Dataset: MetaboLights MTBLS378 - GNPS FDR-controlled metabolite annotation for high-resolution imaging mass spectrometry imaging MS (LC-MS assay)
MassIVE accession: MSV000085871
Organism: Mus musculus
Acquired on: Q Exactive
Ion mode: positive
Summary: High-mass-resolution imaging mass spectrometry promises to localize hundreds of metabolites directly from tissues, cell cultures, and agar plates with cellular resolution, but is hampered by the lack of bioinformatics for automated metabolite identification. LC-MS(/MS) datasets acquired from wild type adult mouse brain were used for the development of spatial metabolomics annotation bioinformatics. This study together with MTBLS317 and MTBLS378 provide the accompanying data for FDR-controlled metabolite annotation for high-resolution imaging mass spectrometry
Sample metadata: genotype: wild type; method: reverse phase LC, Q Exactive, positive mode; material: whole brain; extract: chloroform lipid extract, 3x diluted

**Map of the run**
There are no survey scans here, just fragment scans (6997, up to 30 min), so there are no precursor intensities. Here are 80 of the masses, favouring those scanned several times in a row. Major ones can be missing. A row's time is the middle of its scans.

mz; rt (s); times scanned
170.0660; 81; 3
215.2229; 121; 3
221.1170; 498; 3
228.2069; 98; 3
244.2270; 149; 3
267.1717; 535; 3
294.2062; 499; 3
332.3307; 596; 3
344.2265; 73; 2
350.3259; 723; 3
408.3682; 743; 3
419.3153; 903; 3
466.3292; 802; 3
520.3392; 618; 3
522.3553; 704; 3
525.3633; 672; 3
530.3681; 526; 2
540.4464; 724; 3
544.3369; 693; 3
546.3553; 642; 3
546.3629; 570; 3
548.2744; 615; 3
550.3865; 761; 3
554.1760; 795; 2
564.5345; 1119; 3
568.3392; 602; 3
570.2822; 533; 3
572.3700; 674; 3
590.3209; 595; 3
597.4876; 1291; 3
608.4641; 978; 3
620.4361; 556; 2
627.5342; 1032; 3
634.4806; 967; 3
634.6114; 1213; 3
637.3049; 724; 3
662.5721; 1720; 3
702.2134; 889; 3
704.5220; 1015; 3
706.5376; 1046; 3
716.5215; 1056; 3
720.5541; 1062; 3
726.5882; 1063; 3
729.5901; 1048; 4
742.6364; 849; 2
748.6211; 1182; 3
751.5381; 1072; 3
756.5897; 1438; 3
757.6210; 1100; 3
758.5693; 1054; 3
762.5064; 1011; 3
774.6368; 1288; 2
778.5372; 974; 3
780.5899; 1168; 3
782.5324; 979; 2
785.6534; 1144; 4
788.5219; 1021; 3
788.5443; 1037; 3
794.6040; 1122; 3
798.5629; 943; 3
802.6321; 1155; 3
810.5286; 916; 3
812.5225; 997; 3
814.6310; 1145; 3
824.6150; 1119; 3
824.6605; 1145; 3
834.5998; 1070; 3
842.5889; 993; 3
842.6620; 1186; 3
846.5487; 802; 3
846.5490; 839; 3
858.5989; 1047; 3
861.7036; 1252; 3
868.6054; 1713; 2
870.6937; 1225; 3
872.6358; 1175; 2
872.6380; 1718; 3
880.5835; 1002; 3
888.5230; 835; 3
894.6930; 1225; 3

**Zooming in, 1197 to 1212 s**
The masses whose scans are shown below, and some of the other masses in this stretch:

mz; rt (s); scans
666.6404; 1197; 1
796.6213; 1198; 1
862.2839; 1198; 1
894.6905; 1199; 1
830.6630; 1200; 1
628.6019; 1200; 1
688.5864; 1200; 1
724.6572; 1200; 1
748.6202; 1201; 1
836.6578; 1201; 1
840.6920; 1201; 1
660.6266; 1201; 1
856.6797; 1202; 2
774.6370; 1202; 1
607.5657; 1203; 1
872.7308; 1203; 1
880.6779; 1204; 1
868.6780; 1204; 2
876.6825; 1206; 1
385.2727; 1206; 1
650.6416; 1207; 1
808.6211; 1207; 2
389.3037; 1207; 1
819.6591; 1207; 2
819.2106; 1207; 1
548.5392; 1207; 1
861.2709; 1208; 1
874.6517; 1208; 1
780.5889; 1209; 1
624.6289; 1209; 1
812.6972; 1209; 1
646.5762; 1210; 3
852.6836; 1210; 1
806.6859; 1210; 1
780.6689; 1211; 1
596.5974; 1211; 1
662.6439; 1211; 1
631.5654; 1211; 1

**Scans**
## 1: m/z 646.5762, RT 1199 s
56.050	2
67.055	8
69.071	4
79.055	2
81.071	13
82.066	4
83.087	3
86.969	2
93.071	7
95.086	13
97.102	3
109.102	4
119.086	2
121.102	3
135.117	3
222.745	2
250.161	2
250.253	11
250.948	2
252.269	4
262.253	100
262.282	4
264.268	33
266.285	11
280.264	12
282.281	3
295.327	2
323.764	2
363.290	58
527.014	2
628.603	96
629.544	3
A weak lead: Cer 41:4;O3, C41H75NO4, [M+H]+.
Peaks: 67.055: C5H7+; 69.071: C5H9+; 81.071: C6H9+; 82.066: C5H8N+; 93.071: C7H9+; 95.086: C7H11+; 250.253: C17H32N+; 252.269: C17H34N+; 262.253: C18H32N+; 266.285: C18H36N+; 280.264: C18H34NO+; 363.290: C23H39O3+

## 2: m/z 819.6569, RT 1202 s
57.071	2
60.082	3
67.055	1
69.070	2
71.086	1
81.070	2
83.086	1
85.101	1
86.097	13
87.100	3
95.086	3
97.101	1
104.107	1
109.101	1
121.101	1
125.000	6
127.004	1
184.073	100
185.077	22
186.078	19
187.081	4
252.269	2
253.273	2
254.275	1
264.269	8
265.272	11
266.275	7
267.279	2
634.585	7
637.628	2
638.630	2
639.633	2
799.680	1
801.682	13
Best ion formula, uncertain: C45H92N2O8P+.
Peaks: 86.097: C5H12N+; 125.000: C2H6O4P+; 264.269: C18H34N+

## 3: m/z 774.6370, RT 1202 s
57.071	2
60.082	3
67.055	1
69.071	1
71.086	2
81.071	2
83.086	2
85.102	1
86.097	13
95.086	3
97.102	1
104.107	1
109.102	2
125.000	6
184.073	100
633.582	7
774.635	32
ether phosphatidylcholine; PC O-36:1; C44H88NO7P; [M+H]+.
Peaks: 86.097: C5H12N+; 125.000: C2H6O4P+; 633.582: C41H77O4+; 774.635: C44H89NO7P+ precursor

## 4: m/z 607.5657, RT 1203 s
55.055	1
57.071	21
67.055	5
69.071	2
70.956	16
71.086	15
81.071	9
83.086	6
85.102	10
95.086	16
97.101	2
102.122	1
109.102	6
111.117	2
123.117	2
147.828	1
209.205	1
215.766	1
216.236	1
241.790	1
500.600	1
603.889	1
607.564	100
Low-mass fragments fit 123.117 C9H15+, 111.117 C8H15+, 109.102 C8H13+, 97.101 C7H13+, 95.086 C7H11+, 85.102 C6H13+, 83.086 C6H11+, 81.071 C6H9+, 71.086 C5H11+, 69.071 C5H9+, 67.055 C5H7+, 55.055 C4H7+.

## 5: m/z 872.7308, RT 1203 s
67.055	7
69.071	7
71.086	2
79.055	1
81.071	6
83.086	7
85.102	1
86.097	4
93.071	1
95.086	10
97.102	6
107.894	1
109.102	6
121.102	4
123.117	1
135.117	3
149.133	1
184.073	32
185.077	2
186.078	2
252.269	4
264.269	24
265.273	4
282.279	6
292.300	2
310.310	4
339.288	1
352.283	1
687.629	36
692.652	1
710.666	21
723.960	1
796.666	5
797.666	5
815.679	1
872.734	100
Low-mass fragments fit 135.117 C10H15+, 121.102 C9H13+, 109.102 C8H13+, 97.102 C7H13+, 95.086 C7H11+, 86.097 C5H12N+, 83.086 C6H11+, 81.071 C6H9+, 69.071 C5H9+, 67.055 C5H7+.

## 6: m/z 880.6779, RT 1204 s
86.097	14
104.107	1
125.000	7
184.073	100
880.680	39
C51H95NO8P+; most likely C51H94NO8P as [M+H]+. No structure assigned. Class: Glycerophospholipids.
Peaks: 86.097: C5H12N+; 125.000: C2H6O4P+; 880.680: C51H95NO8P+ precursor

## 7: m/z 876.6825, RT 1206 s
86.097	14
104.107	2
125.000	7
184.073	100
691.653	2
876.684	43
ether phosphatidylcholine; PC O-44:6; C52H94NO7P; [M+H]+.
Peaks: 86.097: C5H12N+; 125.000: C2H6O4P+; 876.684: C52H95NO7P+ precursor

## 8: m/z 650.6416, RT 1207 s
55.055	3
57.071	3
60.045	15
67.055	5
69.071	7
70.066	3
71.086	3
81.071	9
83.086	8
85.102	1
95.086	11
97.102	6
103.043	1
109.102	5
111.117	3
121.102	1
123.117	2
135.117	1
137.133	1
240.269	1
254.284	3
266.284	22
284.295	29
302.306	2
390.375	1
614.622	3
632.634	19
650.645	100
The ion is C42H84NO3+. Class: Sphingolipids.
Peaks: 55.055: C4H7+; 57.071: C4H9+; 60.045: C2H6NO+; 67.055: C5H7+; 69.071: C5H9+; 70.066: C4H8N+; 71.086: C5H11+; 81.071: C6H9+; 83.086: C6H11+; 95.086: C7H11+; 97.102: C7H13+; 109.102: C8H13+; 111.117: C8H15+; 123.117: C9H15+; 302.306: C18H40NO2+; 632.634: C42H82NO2+; 650.645: C42H84NO3+ precursor

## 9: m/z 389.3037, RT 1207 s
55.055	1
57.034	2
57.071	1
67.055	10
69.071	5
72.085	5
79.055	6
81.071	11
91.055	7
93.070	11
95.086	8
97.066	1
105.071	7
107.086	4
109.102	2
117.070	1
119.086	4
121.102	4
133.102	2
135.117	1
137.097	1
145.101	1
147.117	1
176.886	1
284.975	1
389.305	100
The ion is C25H41O3+.
Peaks: 55.055: C4H7+; 57.034: C3H5O+; 57.071: C4H9+; 67.055: C5H7+; 69.071: C5H9+; 79.055: C6H7+; 81.071: C6H9+; 91.055: C7H7+; 93.070: C7H9+; 95.086: C7H11+; 97.066: C6H9O+; 105.071: C8H9+; 107.086: C8H11+; 109.102: C8H13+; 117.070: C9H9+; 119.086: C9H11+; 121.102: C9H13+; 133.102: C10H13+; 135.117: C10H15+; 137.097: C9H13O+; 145.101: C11H13+; 147.117: C11H15+; 389.305: C25H41O3+ precursor

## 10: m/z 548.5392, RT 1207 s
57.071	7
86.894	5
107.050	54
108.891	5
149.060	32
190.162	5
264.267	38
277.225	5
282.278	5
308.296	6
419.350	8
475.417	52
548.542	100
C36H70NO2+; most likely C36H71NO3 as [M+H-H2O]+. No structure assigned.

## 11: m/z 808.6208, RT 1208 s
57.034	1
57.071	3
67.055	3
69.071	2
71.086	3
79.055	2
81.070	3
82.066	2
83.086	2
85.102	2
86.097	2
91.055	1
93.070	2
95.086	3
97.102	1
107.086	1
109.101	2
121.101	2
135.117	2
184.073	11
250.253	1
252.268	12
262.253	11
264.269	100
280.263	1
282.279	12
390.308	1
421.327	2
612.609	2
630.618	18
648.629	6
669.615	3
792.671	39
The ion is C47H87NO7P+. Class: Glycerophospholipids. A better scan would help confirm this.
Peaks: 264.269: C18H34N+

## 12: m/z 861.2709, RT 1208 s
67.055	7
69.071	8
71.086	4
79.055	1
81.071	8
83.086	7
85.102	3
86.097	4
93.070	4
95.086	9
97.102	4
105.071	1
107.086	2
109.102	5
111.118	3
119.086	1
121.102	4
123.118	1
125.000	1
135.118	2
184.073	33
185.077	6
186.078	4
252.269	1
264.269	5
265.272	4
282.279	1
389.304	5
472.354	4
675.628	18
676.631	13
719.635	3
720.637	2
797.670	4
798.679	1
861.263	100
Low-mass fragments fit 135.118 C10H15+, 121.102 C9H13+, 111.118 C8H15+, 109.102 C8H13+, 107.086 C8H11+, 97.102 C7H13+, 95.086 C7H11+, 93.070 C7H9+, 86.097 C5H12N+, 85.102 C6H13+, 83.086 C6H11+, 81.071 C6H9+, 71.086 C5H11+, 69.071 C5H9+, 67.055 C5H7+.

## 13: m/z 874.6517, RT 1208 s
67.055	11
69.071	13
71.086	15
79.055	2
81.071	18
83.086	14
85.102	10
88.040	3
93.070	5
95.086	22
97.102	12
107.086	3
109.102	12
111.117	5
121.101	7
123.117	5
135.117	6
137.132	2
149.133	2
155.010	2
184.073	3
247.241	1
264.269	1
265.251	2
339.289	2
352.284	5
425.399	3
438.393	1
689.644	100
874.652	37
Fragments are those of a phosphatidylserine. Mass fits PS 42:1, C48H92NO10P, as [M+H]+.
Peaks: 67.055: C5H7+; 69.071: C5H9+; 71.086: C5H11+; 81.071: C6H9+; 83.086: C6H11+; 85.102: C6H13+; 93.070: C7H9+; 95.086: C7H11+; 97.102: C7H13+; 109.102: C8H13+; 111.117: C8H15+; 121.101: C9H13+; 123.117: C9H15+; 135.117: C10H15+; 689.644: C45H85O4+; 874.652: C48H93NO10P+ precursor

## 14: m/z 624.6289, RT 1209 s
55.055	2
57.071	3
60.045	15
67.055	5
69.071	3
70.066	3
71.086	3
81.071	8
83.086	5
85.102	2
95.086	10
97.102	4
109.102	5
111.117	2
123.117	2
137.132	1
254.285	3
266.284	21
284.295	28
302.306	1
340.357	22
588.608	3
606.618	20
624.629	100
The ion is C40H82NO3+. Class: Sphingolipids.
Peaks: 55.055: C4H7+; 57.071: C4H9+; 60.045: C2H6NO+; 67.055: C5H7+; 69.071: C5H9+; 70.066: C4H8N+; 71.086: C5H11+; 81.071: C6H9+; 83.086: C6H11+; 85.102: C6H13+; 95.086: C7H11+; 97.102: C7H13+; 109.102: C8H13+; 111.117: C8H15+; 123.117: C9H15+; 254.285: C17H36N+; 266.284: C18H36N+; 284.295: C18H38NO+; 302.306: C18H40NO2+; 340.357: C22H46NO+; 588.608: C40H78NO+; 606.618: C40H80NO2+; 624.629: C40H82NO3+ precursor

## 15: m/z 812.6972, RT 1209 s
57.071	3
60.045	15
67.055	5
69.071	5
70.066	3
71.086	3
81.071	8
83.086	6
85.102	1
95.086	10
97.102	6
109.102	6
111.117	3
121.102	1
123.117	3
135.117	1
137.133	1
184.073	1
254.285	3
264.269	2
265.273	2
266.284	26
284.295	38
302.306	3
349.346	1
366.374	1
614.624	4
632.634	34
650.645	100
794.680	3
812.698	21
C48H94NO8+; most likely C48H93NO8 as [M+H]+. No structure assigned. Class: Sphingolipids.
Peaks: 60.045: C2H6NO+; 67.055: C5H7+; 69.071: C5H9+; 81.071: C6H9+; 83.086: C6H11+; 95.086: C7H11+; 97.102: C7H13+; 109.102: C8H13+; 266.284: C18H36N+; 284.295: C18H38NO+; 614.624: C42H80NO+; 632.634: C42H82NO2+; 650.645: C42H84NO3+; 812.698: C48H94NO8+ precursor

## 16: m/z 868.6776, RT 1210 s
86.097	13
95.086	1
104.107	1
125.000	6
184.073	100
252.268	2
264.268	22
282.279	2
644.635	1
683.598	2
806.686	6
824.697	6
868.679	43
Fragments are those of a phosphatidylcholine. Mass fits PC 42:3, C50H94NO8P, as [M+H]+.
Peaks: 86.097: C5H12N+; 125.000: C2H6O4P+; 868.679: C50H95NO8P+ precursor

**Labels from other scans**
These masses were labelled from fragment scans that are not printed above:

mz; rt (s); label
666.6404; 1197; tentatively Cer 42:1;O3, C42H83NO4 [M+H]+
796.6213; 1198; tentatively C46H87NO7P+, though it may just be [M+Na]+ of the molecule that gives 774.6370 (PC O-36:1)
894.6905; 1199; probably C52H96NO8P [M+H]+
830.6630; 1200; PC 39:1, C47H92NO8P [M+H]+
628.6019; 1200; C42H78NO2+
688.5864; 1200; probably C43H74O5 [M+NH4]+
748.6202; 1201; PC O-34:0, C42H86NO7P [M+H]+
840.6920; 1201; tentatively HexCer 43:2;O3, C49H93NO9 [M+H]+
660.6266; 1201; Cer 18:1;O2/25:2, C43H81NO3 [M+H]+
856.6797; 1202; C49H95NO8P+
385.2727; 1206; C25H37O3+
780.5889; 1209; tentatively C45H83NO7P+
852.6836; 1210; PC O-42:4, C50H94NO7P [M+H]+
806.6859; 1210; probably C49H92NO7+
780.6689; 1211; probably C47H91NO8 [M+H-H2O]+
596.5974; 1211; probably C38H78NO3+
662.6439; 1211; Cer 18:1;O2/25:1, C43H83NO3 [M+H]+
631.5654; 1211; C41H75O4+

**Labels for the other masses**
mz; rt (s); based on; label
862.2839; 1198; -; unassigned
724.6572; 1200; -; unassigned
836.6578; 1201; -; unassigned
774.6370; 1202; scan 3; PC O-36:1, C44H88NO7P [M+H]+
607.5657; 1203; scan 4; unassigned
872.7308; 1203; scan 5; unassigned
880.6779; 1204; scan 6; probably C51H94NO8P [M+H]+
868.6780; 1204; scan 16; PC 42:3, C50H94NO8P [M+H]+
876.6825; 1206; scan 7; PC O-44:6, C52H94NO7P [M+H]+
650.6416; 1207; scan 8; C42H84NO3+
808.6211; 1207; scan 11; probably C47H87NO7P+
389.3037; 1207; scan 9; C25H41O3+
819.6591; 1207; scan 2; tentatively C45H92N2O8P+
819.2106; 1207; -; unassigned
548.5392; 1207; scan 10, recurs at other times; probably C36H71NO3 [M+H-H2O]+ (perhaps background, or a peak's tail)
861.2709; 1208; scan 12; unassigned
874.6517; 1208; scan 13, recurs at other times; PS 42:1, C48H92NO10P [M+H]+ (perhaps background, or a peak's tail)
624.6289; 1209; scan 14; C40H82NO3+
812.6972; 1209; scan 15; probably C48H93NO8 [M+H]+
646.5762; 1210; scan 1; tentatively Cer 41:4;O3, C41H75NO4 [M+H]+